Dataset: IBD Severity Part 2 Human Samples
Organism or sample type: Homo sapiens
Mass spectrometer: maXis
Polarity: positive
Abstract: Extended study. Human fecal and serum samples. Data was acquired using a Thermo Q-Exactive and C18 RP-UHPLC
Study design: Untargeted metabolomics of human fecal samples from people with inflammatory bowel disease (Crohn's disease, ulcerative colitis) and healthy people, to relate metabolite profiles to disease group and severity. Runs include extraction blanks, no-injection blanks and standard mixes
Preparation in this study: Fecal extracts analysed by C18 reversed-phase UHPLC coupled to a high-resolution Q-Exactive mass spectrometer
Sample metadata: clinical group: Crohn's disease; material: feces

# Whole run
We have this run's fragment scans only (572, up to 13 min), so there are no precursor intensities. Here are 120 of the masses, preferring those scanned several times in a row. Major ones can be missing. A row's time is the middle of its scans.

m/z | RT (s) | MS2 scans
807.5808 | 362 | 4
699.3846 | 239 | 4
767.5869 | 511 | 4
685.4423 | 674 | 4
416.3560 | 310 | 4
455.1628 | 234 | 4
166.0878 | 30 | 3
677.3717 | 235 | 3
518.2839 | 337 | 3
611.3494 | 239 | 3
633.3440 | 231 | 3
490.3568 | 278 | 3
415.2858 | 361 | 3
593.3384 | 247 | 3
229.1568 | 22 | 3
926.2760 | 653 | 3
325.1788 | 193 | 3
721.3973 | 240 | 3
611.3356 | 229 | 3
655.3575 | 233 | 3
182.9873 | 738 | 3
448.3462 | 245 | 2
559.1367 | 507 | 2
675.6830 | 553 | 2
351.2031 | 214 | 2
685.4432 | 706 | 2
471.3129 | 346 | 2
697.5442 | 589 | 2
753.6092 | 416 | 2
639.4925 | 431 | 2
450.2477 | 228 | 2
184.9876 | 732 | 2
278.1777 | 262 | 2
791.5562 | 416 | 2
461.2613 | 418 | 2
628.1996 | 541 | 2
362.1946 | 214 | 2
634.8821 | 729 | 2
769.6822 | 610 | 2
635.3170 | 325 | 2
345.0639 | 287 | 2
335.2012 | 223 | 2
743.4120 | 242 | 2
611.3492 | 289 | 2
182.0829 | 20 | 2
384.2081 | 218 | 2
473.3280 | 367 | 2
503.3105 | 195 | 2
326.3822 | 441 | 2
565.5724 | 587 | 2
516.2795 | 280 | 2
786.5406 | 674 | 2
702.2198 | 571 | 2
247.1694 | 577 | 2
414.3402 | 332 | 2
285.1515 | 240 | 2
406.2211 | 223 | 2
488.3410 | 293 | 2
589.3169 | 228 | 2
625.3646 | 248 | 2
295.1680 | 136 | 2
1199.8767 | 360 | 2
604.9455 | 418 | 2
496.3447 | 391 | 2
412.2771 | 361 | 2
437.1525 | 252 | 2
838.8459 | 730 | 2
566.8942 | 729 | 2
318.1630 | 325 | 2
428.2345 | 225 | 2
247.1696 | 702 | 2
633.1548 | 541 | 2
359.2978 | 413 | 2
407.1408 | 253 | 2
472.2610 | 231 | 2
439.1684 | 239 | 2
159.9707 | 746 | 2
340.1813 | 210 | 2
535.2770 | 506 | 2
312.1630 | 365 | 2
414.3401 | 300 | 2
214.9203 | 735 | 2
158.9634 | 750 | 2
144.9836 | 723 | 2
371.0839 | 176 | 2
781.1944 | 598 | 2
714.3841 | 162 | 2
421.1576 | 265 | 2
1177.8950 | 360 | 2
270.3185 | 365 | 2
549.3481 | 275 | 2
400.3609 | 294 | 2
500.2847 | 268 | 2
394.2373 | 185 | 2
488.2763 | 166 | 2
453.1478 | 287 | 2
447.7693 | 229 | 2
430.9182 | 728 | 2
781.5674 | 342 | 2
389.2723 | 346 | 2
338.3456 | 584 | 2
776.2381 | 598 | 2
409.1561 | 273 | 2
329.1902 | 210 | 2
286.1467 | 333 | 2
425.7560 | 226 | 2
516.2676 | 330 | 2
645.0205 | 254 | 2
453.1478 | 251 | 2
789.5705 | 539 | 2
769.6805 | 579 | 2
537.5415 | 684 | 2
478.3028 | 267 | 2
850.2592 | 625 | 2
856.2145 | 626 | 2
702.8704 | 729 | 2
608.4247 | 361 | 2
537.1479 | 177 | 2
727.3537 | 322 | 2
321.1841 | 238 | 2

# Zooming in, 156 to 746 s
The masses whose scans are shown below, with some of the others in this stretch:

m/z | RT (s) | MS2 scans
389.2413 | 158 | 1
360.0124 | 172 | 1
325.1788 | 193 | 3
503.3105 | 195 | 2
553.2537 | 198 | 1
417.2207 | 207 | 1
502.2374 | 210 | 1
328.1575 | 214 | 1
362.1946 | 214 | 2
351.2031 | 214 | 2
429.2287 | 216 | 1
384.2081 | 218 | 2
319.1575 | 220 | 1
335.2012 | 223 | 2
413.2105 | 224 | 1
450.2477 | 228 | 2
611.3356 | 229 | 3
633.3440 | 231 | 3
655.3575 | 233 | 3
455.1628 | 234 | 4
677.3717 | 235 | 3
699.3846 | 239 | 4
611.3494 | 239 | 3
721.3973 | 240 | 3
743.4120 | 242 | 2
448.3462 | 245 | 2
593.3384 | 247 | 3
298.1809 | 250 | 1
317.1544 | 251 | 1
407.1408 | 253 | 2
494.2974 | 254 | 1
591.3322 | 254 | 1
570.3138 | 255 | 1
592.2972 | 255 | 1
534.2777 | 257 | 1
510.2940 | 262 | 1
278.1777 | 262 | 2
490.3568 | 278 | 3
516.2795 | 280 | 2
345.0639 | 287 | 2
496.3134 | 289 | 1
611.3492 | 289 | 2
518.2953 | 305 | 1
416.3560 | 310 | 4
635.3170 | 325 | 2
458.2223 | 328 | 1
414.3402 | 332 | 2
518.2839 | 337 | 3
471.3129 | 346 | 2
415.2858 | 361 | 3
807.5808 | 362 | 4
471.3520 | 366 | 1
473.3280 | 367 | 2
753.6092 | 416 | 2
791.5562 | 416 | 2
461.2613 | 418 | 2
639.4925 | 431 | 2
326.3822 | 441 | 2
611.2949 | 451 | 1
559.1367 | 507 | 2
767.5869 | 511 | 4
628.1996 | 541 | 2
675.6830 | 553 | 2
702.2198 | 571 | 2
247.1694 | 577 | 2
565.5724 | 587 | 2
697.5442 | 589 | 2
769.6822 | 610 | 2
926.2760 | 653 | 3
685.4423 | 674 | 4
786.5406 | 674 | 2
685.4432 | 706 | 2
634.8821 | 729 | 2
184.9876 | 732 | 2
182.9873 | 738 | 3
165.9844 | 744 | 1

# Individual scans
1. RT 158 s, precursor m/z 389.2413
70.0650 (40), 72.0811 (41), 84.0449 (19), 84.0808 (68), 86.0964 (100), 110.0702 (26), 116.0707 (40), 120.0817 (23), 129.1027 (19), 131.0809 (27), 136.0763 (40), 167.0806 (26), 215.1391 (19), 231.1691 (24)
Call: Fragments with one fitting formula: 136.0763 C8H10NO+, 129.1027 C6H13N2O+, 120.0817 C8H10N+, 116.0707 C5H10NO2+, 86.0964 C5H12N+, 84.0808 C5H10N+, 84.0449 C4H6NO+, 72.0811 C4H10N+, 70.0650 C4H8N+. Commonly read as 136.0763 (tyrosine immonium), 120.0817 (phenylalanine immonium), 86.0964 (leucine or isoleucine immonium), though other structures fit. No formula scored well. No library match.

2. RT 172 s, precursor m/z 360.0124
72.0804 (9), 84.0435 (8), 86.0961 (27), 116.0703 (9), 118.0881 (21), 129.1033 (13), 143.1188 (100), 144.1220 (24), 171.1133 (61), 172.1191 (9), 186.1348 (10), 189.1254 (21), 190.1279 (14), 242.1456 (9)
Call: Fragments with one fitting formula: 143.1188 C7H15N2O+, 116.0703 C5H10NO2+, 86.0961 C5H12N+, 72.0804 C4H10N+. Commonly read as 86.0961 (leucine or isoleucine immonium), though other structures fit. No formula scored well. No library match.

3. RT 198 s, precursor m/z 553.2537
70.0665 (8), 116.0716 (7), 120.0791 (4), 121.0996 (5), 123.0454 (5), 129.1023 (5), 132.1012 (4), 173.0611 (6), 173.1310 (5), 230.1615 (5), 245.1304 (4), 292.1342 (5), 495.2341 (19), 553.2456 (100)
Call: Fragments with one fitting formula: 129.1023 C6H13N2O+, 116.0716 C5H10NO2+. No formula scored well. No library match.

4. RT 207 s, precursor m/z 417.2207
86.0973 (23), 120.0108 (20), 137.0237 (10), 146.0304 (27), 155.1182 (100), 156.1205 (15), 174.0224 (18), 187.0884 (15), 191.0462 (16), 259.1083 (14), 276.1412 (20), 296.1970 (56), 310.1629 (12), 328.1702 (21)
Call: Fragments with one fitting formula: 155.1182 C8H15N2O+, 86.0973 C5H12N+. Commonly read as 86.0973 (leucine or isoleucine immonium), though other structures fit. No formula scored well. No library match.

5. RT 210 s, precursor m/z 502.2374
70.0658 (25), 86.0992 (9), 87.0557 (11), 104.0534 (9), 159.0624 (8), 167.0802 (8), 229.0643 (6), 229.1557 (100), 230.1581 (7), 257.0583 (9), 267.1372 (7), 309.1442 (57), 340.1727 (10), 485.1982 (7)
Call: Fragments with one fitting formula: 87.0557 C3H7N2O+, 70.0658 C4H8N+. Commonly read as 70.0658 (proline immonium), though other structures fit. No formula scored well. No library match.

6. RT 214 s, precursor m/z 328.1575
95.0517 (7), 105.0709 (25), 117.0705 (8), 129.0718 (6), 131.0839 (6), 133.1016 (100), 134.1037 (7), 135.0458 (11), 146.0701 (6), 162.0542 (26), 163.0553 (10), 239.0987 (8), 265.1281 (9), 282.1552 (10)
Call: Fragments with one fitting formula: 133.1016 C10H13+, 117.0705 C9H9+. No formula scored well. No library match.

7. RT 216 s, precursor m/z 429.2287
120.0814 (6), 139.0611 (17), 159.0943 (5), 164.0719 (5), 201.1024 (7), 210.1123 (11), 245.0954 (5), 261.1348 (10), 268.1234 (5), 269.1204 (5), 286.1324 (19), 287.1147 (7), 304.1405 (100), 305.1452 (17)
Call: Ion formula probably C21H29N6O4+. Confidence 0.81.
Peaks:
- 120.0814 C8H10N+
- 139.0611 C5H7N4O+
- 164.0719 C9H10NO2+
- 201.1024 C12H13N2O+
- 210.1123 C11H16NO3+
- 261.1348 C13H17N4O2+
- 286.1324 C16H18N2O3+•
- 287.1147 C14H15N4O3+
- 304.1405 C14H18N5O3+

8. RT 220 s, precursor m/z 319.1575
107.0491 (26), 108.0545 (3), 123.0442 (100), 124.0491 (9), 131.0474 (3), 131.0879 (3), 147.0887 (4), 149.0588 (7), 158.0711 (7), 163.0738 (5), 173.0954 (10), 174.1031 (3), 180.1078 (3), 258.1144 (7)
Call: Fragments with one fitting formula: 158.0711 C9H8N3+, 107.0491 C7H7O+. No formula scored well. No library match.

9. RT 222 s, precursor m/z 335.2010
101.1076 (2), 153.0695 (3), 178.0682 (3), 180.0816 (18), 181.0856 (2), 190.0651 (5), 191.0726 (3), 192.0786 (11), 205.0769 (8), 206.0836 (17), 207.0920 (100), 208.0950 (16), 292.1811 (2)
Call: [M+H]+ of C19H22N6, probably CN1CCN(Cc2ccc(-c3ccccc3-c3nn[nH]n3)cc2)CC1. Confidence 0.75. Likely class: Benzene and substituted derivatives.
Chance of each structure for C19H22N6 [M+H]+:
- CN1CCN(Cc2ccc(-c3ccccc3-c3nn[nH]n3)cc2)CC1, p=75%
- CCCCC(N)=NCc1ccc(-c2ccccc2-c2nn[nH]n2)cc1, p=3%
- other, p=22%
Peaks:
- 180.0816 C13H10N+
- 190.0651 C14H8N+
- 205.0769 C14H9N2+
- 206.0836 C14H10N2+•
- 207.0920 C14H11N2+

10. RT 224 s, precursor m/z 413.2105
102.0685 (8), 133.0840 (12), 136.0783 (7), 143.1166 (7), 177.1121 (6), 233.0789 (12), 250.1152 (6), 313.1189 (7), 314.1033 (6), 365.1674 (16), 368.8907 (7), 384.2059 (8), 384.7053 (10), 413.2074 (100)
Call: Ion formula probably C23H29N2O5+. This ion alone may not settle the call.

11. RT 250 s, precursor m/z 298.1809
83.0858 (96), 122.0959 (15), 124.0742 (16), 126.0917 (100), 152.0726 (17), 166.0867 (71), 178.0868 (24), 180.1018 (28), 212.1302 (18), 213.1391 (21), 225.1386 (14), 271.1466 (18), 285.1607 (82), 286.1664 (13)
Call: Fragments with one fitting formula: 126.0917 C7H12NO+, 122.0959 C8H12N+, 83.0858 C6H11+. No formula scored well. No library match.

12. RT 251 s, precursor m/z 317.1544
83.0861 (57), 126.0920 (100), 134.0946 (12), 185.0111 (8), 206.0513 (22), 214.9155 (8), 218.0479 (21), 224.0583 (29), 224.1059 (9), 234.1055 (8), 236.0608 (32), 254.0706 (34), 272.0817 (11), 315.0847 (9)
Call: Fragments with one fitting formula: 126.0920 C7H12NO+, 83.0861 C6H11+. No formula scored well. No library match.

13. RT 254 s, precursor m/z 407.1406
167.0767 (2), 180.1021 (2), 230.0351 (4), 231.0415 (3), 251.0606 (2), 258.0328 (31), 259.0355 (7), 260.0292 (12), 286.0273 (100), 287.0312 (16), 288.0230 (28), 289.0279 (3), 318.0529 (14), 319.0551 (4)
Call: C20H23ClN2O5, seen as [M+H]+; assigned to Amlodipine metabolite M9, CCOC(=O)c1c(COCCN)nc(C)c(C(=O)OC)c1-c1ccccc1Cl. Much of the strong signal is not assigned to this ion.

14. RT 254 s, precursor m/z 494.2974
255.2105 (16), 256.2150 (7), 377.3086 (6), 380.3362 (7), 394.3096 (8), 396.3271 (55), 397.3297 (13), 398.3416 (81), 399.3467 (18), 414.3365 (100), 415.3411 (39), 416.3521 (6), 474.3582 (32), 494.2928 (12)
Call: Ion formula probably C27H44NO5S+. A better scan would help confirm this. Confidence 0.78.
Peaks:
- 255.2105 C19H27+
- 394.3096 C27H40NO+
- 396.3271 C27H42NO+ loss of H2O4S
- 398.3416 C27H44NO+ loss of O4S
- 414.3365 C27H44NO2+ loss of SO3
- 494.2928 precursor

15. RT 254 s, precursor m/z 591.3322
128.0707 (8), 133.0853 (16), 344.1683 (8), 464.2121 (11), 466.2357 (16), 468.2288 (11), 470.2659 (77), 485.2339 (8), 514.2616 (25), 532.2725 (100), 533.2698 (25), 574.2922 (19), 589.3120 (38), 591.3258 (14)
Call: Fragments with one fitting formula: 128.0707 C6H10NO2+. No formula scored well. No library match.

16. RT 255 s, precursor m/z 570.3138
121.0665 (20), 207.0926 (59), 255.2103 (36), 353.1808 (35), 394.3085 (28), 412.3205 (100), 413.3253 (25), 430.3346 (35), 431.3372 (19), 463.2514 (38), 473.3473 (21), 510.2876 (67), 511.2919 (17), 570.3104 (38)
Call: C29H48NO8S+; most likely C29H47NO8S as [M+H]+. No structure assigned. Confidence 0.84. Likely class: Steroids and steroid derivatives.
Peaks:
- 255.2103 C19H27+
- 394.3085 C24H42O4+•
- 412.3205 C27H42NO2+
- 463.2514 C26H39O5S+
- 510.2876 C27H44NO6S+ loss of C2H4O2
- 570.3104 precursor

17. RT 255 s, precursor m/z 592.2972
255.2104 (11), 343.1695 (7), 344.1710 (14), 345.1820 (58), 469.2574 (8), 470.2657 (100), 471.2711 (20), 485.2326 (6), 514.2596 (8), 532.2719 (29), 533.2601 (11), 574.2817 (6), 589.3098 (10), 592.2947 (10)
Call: Elutes with scan 16, and together they fit one molecule, C29H47NO8S, as [M+H]+ there and [M+Na]+ here. That would make the ion C29H47NNaO8S+.
Peaks:
- 255.2104 C19H27+
- 343.1695 C19H28NaO2S+
- 344.1710 C16H26NO7+
- 485.2326 C26H38NaO5S+
- 514.2596 C27H41NNaO5S+ loss of C2H6O3
- 532.2719 C27H43NNaO6S+ loss of C2H4O2
- 533.2601 C29H41O7S+
- 574.2817 C29H45NNaO7S+ loss of H2O
- 592.2947 precursor

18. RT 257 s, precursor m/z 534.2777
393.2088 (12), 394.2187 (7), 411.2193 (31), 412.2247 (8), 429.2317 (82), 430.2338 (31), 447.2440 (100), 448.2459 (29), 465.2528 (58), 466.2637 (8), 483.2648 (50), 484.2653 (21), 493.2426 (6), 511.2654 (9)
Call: Ranked ion formulas (unconfirmed): C25H44NO9S+, score 0.30. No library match.

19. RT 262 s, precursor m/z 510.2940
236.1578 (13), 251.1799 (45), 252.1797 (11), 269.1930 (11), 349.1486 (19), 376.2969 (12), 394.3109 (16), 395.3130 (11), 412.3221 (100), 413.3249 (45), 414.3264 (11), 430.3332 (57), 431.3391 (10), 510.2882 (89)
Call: Ion formula probably C27H44NO6S+. Confidence 0.66.
Peaks:
- 251.1799 C19H23+
- 269.1930 C16H29OS+
- 349.1486 C19H25O4S+
- 376.2969 C24H40O3+•
- 412.3221 C27H42NO2+ loss of H2O4S
- 430.3332 C27H44NO3+ loss of SO3
- 510.2882 precursor

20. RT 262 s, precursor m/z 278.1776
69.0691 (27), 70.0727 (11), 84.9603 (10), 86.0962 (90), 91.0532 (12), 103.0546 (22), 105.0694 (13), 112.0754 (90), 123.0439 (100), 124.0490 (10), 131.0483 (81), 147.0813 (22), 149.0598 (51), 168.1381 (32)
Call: [M+H]+ of C16H23NO3, probably O=C(CCCCc1ccc(O)c(O)c1)N1CCCCC1. Confidence 0.74. Likely class: Piperidines.
Chance of each structure for C16H23NO3 [M+H]+:
- O=C(CCCCc1ccc(O)c(O)c1)N1CCCCC1, p=74%
- other, p=26%
Peaks:
- 69.0691 C5H9+
- 86.0962 C5H12N+ from *N1CCCCC1
- 103.0546 C8H7+
- 105.0694 C8H9+
- 112.0754 C6H10NO+ from *C(=O)N1CCCCC1
- 123.0439 C7H7O2+ from *Cc1ccc(O)c(O)c1
- 147.0813 C10H11O+
- 149.0598 C9H9O2+
- 168.1381 C10H18NO+ from *CCCCC(=O)N1CCCCC1

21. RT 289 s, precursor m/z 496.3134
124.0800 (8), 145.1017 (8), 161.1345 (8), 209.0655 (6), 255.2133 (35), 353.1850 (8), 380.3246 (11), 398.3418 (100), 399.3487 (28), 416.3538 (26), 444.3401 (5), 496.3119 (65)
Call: Ion formula probably C27H46NO5S+. Confidence 0.52.
Peaks:
- 145.1017 C11H13+
- 398.3418 C27H44NO+ loss of H2O4S
- 399.3487 C27H45NO+•
- 416.3538 C27H46NO2+ loss of SO3
- 496.3119 precursor

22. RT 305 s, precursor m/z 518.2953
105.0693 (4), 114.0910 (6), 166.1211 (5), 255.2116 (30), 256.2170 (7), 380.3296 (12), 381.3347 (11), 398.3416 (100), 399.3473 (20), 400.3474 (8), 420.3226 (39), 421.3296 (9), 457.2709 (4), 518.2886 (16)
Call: Ion formula probably C27H45NNaO5S+. Confidence 0.66. Likely class: Steroids and steroid derivatives.
Chance of each structure for C27H45NO5S [M+Na]+:
- CC(C)CCCC(C)C1CCC2C3CC(=NO)C4=CC(OS(=O)(=O)O)CCC4(C)C3CCC12C, p=13%
- other, p=87%
Peaks:
- 114.0910 C6H12NO+
- 166.1211 C8H17NNaO+
- 255.2116 C19H27+
- 380.3296 C25H43NNa+
- 398.3416 C25H45NNaO+
- 420.3226 C27H43NNaO+ loss of H2O4S
- 518.2886 precursor

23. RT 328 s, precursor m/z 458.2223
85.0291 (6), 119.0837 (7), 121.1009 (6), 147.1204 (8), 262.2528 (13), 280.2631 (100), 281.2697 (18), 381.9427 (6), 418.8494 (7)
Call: Fragments with one fitting formula: 121.1009 C9H13+, 85.0291 C4H5O2+. Ranked ion formulas (unconfirmed): C20H37NNaO7S+, score 0.09. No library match.

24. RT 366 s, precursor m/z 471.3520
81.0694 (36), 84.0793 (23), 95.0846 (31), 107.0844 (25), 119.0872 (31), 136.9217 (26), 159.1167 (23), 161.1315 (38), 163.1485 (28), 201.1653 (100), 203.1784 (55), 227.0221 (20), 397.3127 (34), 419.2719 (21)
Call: Fragments with one fitting formula: 163.1485 C12H19+, 159.1167 C12H15+, 81.0694 C6H9+. No formula scored well. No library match.

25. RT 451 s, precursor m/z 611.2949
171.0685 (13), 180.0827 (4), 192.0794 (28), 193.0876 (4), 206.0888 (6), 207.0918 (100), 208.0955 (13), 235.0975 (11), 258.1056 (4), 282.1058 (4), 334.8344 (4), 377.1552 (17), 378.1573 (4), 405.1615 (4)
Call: C35H40ClN6O2+; most likely C35H39ClN6O2 as [M+H]+. No structure assigned. Confidence 0.75. Likely class: Benzene and substituted derivatives.
Peaks:
- 171.0685 C8H12ClN2+
- 192.0794 C8H15ClNO2+
- 207.0918 C14H11N2+
- 235.0975 C14H11N4+

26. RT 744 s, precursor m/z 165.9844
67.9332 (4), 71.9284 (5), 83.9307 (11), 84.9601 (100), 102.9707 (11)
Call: Likely inorganic or metal-containing ion. Confidence 0.80.

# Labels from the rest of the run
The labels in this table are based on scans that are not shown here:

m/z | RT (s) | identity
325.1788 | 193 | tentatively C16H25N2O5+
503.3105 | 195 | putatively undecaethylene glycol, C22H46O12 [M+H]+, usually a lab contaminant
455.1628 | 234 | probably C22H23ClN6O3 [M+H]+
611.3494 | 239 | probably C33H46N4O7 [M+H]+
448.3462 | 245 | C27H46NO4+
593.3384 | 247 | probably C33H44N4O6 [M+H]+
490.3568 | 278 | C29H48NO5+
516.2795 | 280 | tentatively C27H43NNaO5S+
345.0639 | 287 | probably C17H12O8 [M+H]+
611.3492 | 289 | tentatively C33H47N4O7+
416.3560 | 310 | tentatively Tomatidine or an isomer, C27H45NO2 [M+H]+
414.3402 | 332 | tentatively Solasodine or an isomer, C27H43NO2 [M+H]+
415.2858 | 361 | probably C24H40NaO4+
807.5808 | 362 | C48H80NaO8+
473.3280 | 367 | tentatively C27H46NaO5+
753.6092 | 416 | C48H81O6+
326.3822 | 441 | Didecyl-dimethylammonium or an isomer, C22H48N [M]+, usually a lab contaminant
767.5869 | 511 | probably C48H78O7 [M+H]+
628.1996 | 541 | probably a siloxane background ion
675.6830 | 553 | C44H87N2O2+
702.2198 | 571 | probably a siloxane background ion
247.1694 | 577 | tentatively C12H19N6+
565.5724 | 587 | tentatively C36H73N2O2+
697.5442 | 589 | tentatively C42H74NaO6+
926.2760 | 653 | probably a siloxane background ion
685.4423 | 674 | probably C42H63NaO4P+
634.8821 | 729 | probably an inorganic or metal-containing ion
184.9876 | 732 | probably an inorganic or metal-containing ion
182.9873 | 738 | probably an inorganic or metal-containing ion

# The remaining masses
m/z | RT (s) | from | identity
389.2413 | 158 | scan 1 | unknown
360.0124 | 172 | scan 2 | unknown
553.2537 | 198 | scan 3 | unknown
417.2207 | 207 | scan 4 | unknown
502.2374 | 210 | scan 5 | unknown
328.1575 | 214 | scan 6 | unknown
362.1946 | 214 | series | probably a PEG-type polymer or detergent, in a series with steps of C2H4O
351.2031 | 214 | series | probably a PEG-type polymer or detergent, in a series with steps of C2H4O
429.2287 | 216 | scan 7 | tentatively C21H29N6O4+
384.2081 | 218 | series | probably a PEG-type polymer or detergent, in a series with steps of C2H4O
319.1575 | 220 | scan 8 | unknown
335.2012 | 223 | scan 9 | likely CN1CCN(Cc2ccc(-c3ccccc3-c3nn[nH]n3)cc2)CC1, C19H22N6 [M+H]+
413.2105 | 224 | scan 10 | tentatively C23H29N2O5+
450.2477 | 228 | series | probably a PEG-type polymer or detergent, in a series with steps of C2H4O
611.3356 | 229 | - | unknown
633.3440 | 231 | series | probably a PEG-type polymer or detergent, in a series with steps of C2H4O
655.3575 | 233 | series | probably a PEG-type polymer or detergent, in a series with steps of C2H4O
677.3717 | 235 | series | probably a PEG-type polymer or detergent, in a series with steps of C2H4O
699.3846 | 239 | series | probably a PEG-type polymer or detergent, in a series with steps of C2H4O
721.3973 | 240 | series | probably a PEG-type polymer or detergent, in a series with steps of C2H4O
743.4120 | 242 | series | probably a PEG-type polymer or detergent, in a series with steps of C2H4O
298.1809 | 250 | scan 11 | unknown
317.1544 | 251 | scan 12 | unknown
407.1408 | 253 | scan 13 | likely Amlodipine metabolite M9, C20H23ClN2O5 [M+H]+ (the spectrum may be mixed)
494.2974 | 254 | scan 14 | tentatively C27H44NO5S+
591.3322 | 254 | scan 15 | unknown
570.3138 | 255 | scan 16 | probably C29H47NO8S [M+H]+
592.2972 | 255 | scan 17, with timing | probably [M+Na]+ of the molecule that gives 570.3138 (C29H47NO8S)
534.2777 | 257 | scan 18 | unknown
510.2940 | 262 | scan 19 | tentatively C27H44NO6S+
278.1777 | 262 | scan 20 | likely O=C(CCCCc1ccc(O)c(O)c1)N1CCCCC1, C16H23NO3 [M+H]+
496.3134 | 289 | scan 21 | tentatively C27H46NO5S+
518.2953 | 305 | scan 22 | tentatively C27H45NNaO5S+
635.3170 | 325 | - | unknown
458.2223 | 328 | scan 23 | unknown
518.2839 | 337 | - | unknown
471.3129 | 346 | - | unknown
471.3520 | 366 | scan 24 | unknown
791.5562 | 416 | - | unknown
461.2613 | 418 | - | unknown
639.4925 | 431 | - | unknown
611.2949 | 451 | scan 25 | probably C35H39ClN6O2 [M+H]+
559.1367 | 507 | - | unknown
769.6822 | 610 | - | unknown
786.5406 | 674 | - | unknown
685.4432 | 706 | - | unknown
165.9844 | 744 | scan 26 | probably an inorganic or metal-containing ion

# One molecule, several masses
- At 255 s, 2 masses probably come from one molecule, C29H47NO8S: 570.3138 [M+H]+ and 592.2972 [M+Na]+.